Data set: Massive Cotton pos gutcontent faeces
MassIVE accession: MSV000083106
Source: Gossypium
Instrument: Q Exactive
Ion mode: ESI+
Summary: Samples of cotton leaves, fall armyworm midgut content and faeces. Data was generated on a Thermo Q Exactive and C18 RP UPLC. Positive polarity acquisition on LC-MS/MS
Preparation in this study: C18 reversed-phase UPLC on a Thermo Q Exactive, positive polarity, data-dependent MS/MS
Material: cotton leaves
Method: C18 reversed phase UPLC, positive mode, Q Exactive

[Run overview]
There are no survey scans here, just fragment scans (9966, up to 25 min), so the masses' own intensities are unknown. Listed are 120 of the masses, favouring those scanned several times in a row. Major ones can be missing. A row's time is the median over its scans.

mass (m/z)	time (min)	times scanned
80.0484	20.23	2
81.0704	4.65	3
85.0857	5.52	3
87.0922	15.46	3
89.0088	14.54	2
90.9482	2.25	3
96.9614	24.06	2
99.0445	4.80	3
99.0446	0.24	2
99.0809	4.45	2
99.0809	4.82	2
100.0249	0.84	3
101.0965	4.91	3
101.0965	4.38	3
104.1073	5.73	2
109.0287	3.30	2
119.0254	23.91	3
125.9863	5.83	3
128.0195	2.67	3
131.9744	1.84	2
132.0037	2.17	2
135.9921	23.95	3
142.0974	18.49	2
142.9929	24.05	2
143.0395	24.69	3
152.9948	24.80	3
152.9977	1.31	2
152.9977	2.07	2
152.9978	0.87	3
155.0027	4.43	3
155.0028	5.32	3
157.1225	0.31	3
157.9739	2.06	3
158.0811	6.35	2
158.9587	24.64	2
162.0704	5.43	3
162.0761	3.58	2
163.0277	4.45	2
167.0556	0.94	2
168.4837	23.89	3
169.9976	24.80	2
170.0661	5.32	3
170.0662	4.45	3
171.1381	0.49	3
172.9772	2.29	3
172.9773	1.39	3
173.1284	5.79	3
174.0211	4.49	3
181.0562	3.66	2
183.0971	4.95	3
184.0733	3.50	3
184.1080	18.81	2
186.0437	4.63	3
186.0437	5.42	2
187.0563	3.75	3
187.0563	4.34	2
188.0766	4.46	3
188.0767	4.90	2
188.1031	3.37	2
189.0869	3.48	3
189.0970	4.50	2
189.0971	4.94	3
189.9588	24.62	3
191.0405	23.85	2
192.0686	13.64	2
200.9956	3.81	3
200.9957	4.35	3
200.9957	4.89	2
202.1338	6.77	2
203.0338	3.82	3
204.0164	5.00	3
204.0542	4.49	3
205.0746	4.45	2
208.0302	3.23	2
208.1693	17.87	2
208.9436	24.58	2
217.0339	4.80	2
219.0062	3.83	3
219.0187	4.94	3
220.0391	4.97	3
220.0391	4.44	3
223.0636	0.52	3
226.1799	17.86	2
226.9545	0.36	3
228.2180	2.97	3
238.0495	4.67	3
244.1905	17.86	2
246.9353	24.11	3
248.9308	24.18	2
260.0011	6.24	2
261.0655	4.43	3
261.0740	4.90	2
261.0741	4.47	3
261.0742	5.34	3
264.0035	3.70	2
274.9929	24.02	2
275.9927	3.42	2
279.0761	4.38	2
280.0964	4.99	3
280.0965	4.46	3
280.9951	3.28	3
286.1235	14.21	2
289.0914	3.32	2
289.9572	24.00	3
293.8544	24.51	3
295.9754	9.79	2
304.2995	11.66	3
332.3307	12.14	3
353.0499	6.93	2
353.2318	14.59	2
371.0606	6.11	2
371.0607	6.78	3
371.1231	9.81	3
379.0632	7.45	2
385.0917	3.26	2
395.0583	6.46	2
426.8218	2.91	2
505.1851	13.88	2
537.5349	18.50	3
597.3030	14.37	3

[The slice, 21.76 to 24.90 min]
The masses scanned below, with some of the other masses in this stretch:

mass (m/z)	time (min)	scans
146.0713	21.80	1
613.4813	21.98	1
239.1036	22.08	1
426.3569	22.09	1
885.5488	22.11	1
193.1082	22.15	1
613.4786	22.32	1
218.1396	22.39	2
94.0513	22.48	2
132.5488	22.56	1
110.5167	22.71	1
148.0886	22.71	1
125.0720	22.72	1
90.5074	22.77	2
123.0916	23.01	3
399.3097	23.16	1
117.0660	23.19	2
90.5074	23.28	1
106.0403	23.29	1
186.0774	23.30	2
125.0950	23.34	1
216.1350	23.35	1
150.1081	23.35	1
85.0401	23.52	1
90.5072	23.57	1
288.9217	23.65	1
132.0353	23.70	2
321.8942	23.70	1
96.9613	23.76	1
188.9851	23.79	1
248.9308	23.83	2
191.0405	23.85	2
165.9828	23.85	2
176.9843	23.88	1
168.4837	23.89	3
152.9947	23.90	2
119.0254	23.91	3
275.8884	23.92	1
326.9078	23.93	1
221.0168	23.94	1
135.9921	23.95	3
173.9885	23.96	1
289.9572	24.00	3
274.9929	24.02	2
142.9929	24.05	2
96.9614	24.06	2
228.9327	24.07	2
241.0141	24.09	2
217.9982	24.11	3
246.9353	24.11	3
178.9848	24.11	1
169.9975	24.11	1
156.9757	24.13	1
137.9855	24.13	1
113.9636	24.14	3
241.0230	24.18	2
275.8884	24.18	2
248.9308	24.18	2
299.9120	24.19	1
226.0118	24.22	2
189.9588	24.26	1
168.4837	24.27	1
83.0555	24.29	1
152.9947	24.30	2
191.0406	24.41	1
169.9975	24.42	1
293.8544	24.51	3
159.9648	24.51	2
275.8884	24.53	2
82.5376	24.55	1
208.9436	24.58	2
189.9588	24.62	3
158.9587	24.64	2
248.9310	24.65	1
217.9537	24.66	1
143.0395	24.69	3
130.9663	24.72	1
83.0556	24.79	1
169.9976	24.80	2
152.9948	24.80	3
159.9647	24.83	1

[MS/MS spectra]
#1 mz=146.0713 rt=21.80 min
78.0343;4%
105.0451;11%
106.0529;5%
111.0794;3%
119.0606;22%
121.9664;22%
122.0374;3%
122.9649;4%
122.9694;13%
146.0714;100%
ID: The ion is C8H8N3+. Confidence 0.97.
Peak formulas, by exact mass:
78.0343: C5H4N+ (C3H4N2 lost)
105.0451: C6H5N2+ (C2H3N lost)
106.0529: C6H6N2+•
119.0606: C7H7N2+ (HCN lost)
146.0714: precursor

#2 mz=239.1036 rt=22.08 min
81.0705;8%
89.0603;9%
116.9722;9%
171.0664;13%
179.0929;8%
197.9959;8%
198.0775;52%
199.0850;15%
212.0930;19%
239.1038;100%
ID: Mass differences fit HCN to 212.0930. By mass alone: 89.0603 C4H9O2+, 81.0705 C6H9+. Commonly read as 89.0603 (polyethylene glycol unit), though other structures fit.

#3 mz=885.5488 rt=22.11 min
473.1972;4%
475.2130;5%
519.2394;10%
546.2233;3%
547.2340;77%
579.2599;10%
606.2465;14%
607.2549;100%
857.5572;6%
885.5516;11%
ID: [M+H]+ of C55H72N4O6; a weak lead is Pheophytin-b, C=Cc1c(C)c2cc3nc(c4c5[nH]c(cc6nc(cc1[nH]2)C(C=O)=C6CC)c(C)c5C(=O)C4C(=O)OC)C(CCC(=O)OCC=C(C)CCCC(C)CCCC(C)CCCC(C)C)C3C or something close to it. Confidence 0.51. Class: Tetrapyrroles and derivatives.
Candidates for C55H72N4O6 [M+H]+, with the chance of each:
Pheophytin-b, C=Cc1c(C)c2cc3nc(c4c5[nH]c(cc6nc(cc1[nH]2)C(C=O)=C6CC)c(C)c5C(=O)C4C(=O)OC)C(CCC(=O)OCC=C(C)CCCC(C)CCCC(C)CCCC(C)C)C3C (0.39)
not listed (0.61)
Peak formulas, by exact mass:
519.2394: C32H31N4O3+
547.2340: C33H31N4O4+
579.2599: C34H35N4O5+
607.2549: C35H35N4O6+
857.5572: C54H73N4O5+ (CO lost)
885.5516: precursor

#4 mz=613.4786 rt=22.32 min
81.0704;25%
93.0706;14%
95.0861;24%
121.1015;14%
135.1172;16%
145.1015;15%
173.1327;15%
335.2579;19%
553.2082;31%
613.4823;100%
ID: The ion is C39H65O5+. Confidence 1.00. Class: Glycerolipids.
Peak formulas, by exact mass:
81.0704: C6H9+
93.0706: C7H9+
95.0861: C7H11+
121.1015: C9H13+
135.1172: C10H15+
145.1015: C11H13+
173.1327: C13H17+
335.2579: C21H35O3+
613.4823: precursor

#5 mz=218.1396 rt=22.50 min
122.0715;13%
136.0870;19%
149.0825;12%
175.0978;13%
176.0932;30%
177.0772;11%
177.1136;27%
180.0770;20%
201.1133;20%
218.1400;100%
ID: Ion formula probably C11H16N5+. This ion alone may not settle the call. Confidence 0.73.
Peak formulas, by exact mass:
122.0715: C6H8N3+ (C5H8N2 lost)
136.0870: C7H10N3+ (C4H6N2 lost)
149.0825: C7H9N4+ (C4H7N lost)
175.0978: C9H11N4+ (C2H5N lost)
176.0932: C8H10N5+ (C3H6 lost)
201.1133: C11H13N4+ (NH3 lost)
218.1400: precursor

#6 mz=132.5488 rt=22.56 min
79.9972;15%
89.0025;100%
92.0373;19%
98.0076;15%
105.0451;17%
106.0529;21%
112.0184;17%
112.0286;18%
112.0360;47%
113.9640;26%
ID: Unassigned.

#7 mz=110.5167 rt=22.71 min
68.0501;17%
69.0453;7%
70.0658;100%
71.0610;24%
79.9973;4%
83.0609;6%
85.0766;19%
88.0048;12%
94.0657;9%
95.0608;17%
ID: Not annotated.

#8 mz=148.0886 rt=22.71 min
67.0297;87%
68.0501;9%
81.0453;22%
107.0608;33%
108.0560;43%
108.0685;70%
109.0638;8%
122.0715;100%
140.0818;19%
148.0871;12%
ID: Ion formula probably C8H10N3+. Confidence 0.90.
Peak formulas, by exact mass:
67.0297: C3H3N2+ (C5H7N lost)
68.0501: C4H6N+ (C4H4N2 lost)
81.0453: C4H5N2+ (C4H5N lost)
107.0608: C6H7N2+ (C2H3N lost)
108.0560: C5H6N3+ (C3H4 lost)
108.0685: C6H8N2+•
122.0715: C6H8N3+ (C2H2 lost)
148.0871: precursor

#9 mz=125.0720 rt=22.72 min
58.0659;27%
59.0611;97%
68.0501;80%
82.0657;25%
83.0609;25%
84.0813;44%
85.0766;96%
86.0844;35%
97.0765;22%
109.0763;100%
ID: Mass differences fit CO to 97.0765, C2H2O to 83.0609, HNCO to 82.0657. By mass alone: 109.0763 C6H9N2+, 97.0765 C5H9N2+, 85.0766 C4H9N2+, 83.0609 C4H7N2+, 82.0657 C5H8N+, 68.0501 C4H6N+, 59.0611 C2H7N2+, 58.0659 C3H8N+.

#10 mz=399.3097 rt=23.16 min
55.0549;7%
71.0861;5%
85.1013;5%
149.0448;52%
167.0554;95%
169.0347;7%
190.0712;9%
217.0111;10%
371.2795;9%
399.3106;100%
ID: Reads as siloxane background ion. Confidence 0.95.

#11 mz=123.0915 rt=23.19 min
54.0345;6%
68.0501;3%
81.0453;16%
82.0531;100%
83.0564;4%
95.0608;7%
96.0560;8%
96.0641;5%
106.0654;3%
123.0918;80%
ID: Likely formula C7H10N2 ([M+H]+, ion C7H11N2+). Confidence 0.81.
Candidates for C7H10N2 [M+H]+, with the chance of each:
N-prop-2-enyl-1H-pyrrol-2-amine, C=CCNc1ccc[nH]1 (0.26)
N-prop-2-enyl-1H-pyrrol-3-amine, C=CCNc1cc[nH]c1 (0.11)
N-prop-2-enylpyrrol-1-amine, C=CCNn1cccc1 (0.04)
not listed (0.59)
Peak formulas, by exact mass:
54.0345: C3H4N+ (C4H7N lost)
81.0453: C4H5N2+ (C3H6 lost)
95.0608: C5H7N2+ (C2H4 lost)
123.0918: precursor

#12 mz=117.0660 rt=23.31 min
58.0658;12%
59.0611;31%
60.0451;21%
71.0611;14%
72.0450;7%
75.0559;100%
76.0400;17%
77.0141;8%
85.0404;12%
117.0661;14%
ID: Likely formula C4H8N2O2 ([M+H]+, ion C4H9N2O2+). Confidence 0.88.
Candidates for C4H8N2O2 [M+H]+, with the chance of each:
CC(=O)NNC(C)=O (0.13)
N-Acetylglycinamide, CC(=O)NCC(N)=O (0.04)
not listed (0.83)
Peak formulas, by exact mass:
58.0658: C3H8N+ (CHNO2 lost)
59.0611: C2H7N2+ (C2H2O2 lost)
60.0451: C2H6NO+ (C2H3NO lost)
71.0611: C3H7N2+ (CH2O2 lost)
72.0450: C3H6NO+ (CH3NO lost)
75.0559: C2H7N2O+ (C2H2O lost)
76.0400: C2H6NO2+ (C2H3N lost)
85.0404: C3H5N2O+ (CH4O lost)
117.0661: precursor

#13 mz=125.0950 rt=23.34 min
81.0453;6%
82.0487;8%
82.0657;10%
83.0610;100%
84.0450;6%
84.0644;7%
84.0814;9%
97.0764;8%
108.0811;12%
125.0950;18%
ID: By mass alone: 97.0764 C5H9N2+, 84.0814 C5H10N+, 83.0610 C4H7N2+, 82.0657 C5H8N+, 81.0453 C4H5N2+.

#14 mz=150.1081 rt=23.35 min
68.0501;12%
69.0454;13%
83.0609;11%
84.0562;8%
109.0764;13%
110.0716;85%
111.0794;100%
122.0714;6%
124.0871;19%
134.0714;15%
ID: No annotation.

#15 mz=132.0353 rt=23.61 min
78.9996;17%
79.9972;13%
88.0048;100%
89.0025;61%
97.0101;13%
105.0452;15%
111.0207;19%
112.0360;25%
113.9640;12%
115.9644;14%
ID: No confident match or formula.

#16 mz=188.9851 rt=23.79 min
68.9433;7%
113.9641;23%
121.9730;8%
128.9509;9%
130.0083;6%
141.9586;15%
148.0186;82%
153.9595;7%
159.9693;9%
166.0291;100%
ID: Reads as inorganic or metal-containing ion. Confidence 0.80.

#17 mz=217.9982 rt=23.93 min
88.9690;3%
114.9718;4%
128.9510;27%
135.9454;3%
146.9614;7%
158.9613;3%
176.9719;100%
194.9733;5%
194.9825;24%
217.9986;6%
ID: Reads as inorganic or metal-containing ion. Confidence 0.80.

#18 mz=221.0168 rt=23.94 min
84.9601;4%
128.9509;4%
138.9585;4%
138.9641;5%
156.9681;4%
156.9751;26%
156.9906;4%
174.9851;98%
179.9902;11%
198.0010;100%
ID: Reads as inorganic or metal-containing ion. Confidence 0.80.

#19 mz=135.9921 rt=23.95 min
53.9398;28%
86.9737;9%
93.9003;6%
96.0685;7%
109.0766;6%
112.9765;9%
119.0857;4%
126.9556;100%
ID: Reads as inorganic or metal-containing ion. Confidence 0.80.

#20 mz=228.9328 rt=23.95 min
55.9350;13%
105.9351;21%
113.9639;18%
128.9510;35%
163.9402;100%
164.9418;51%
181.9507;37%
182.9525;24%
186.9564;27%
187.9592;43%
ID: Reads as inorganic or metal-containing ion. Confidence 0.80.

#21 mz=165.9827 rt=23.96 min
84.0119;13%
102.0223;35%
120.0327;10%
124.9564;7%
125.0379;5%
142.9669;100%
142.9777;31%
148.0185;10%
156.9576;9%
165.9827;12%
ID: Reads as inorganic or metal-containing ion. Confidence 0.80.

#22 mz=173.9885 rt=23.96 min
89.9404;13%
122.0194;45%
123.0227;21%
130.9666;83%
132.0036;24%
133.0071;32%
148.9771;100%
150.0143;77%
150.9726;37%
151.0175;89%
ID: Reads as inorganic or metal-containing ion. Confidence 0.80.

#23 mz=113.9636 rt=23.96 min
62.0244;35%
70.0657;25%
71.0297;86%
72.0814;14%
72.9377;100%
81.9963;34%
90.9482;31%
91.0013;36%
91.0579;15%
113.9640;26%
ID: Probably not a sample metabolite as such: iron adduct ion, FeC2H4NO+. A better scan would help confirm this. Confidence 0.95.

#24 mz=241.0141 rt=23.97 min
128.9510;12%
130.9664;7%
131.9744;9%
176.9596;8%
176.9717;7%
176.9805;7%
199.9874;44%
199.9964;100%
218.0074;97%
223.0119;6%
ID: Reads as inorganic or metal-containing ion. Confidence 0.80.

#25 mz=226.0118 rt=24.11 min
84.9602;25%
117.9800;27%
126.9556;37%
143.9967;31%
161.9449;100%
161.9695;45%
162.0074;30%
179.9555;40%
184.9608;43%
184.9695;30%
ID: Reads as inorganic or metal-containing ion. Confidence 0.80.

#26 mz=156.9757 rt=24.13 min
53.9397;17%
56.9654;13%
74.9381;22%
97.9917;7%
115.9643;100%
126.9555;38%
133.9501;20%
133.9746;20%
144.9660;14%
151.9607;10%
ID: Reads as inorganic or metal-containing ion. Confidence 0.80.

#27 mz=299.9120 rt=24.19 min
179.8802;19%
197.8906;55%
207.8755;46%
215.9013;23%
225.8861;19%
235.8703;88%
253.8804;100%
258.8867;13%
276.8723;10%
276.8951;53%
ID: Reads as inorganic or metal-containing ion. Confidence 0.80.

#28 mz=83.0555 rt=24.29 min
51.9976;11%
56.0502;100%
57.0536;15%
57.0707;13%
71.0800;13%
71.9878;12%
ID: No annotation.

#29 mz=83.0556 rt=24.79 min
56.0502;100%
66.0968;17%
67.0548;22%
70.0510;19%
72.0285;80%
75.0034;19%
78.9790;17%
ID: No annotation.

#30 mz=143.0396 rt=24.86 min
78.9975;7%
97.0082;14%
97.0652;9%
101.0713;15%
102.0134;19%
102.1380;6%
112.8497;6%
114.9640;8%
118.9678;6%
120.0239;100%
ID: By mass alone: 97.0652 C6H9O+.

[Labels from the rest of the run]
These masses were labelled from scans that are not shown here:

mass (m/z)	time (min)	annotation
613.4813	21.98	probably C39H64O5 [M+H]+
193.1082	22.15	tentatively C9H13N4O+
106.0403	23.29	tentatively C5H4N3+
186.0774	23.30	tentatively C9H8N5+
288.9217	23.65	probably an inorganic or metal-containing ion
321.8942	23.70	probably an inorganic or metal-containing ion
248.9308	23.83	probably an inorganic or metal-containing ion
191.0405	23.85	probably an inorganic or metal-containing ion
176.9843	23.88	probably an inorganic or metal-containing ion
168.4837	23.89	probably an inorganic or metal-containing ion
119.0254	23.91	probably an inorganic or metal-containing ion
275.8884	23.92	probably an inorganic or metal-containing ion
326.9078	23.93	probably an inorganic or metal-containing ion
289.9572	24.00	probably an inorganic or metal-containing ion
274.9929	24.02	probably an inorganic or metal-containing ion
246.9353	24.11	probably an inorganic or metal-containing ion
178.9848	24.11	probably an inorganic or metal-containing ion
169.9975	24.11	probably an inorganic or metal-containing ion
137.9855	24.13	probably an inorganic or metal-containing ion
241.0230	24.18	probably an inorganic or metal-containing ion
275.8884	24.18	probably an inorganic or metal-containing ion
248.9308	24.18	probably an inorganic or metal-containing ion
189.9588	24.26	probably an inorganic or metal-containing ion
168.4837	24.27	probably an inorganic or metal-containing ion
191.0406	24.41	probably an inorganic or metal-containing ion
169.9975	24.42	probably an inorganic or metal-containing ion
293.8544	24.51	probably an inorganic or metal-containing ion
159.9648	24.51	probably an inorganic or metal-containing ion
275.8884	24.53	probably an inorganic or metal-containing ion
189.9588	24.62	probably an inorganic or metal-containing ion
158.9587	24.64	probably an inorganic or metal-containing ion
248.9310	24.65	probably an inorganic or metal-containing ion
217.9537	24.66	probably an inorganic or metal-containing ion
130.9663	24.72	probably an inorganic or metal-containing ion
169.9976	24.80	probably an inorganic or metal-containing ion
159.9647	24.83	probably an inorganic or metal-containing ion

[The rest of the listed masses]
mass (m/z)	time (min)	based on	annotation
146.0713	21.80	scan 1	C8H8N3+
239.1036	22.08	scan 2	unlabelled
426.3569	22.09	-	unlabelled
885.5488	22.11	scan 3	tentatively Pheophytin-b or an isomer, C55H72N4O6 [M+H]+
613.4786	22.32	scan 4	C39H65O5+
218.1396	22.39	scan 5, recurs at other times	tentatively C11H16N5+ (perhaps background, or a peak's tail)
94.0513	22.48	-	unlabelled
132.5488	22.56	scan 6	unlabelled
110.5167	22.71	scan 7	unlabelled
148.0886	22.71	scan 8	tentatively C8H10N3+
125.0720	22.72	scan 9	unlabelled
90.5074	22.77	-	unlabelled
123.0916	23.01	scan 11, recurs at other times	probably C7H10N2 [M+H]+ (perhaps background, or a peak's tail)
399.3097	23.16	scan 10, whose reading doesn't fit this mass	unlabelled
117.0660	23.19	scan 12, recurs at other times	probably C4H8N2O2 [M+H]+ (perhaps background, or a peak's tail)
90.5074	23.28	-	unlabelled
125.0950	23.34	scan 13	unlabelled
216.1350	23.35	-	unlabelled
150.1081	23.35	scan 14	unlabelled
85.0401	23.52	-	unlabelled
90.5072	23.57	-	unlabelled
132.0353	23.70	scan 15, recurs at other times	unlabelled (perhaps background, or a peak's tail)
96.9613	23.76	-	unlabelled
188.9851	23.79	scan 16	probably an inorganic or metal-containing ion
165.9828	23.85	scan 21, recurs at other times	probably an inorganic or metal-containing ion (perhaps background, or a peak's tail)
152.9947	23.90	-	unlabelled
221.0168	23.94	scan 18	probably an inorganic or metal-containing ion
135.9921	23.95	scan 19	probably an inorganic or metal-containing ion
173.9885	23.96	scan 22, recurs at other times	probably an inorganic or metal-containing ion (perhaps background, or a peak's tail)
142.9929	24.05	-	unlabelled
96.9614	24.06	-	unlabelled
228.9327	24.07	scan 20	probably an inorganic or metal-containing ion
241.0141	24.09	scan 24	probably an inorganic or metal-containing ion
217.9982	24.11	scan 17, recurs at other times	probably an inorganic or metal-containing ion (perhaps background, or a peak's tail)
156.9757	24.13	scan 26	probably an inorganic or metal-containing ion
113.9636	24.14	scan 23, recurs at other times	probably an iron adduct ion (perhaps background, or a peak's tail)
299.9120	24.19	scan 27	probably an inorganic or metal-containing ion
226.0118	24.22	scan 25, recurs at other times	probably an inorganic or metal-containing ion (perhaps background, or a peak's tail)
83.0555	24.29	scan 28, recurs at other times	unlabelled (perhaps background, or a peak's tail)
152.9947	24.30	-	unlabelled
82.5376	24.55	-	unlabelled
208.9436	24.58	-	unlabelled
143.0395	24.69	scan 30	unlabelled
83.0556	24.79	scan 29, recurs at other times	unlabelled (perhaps background, or a peak's tail)
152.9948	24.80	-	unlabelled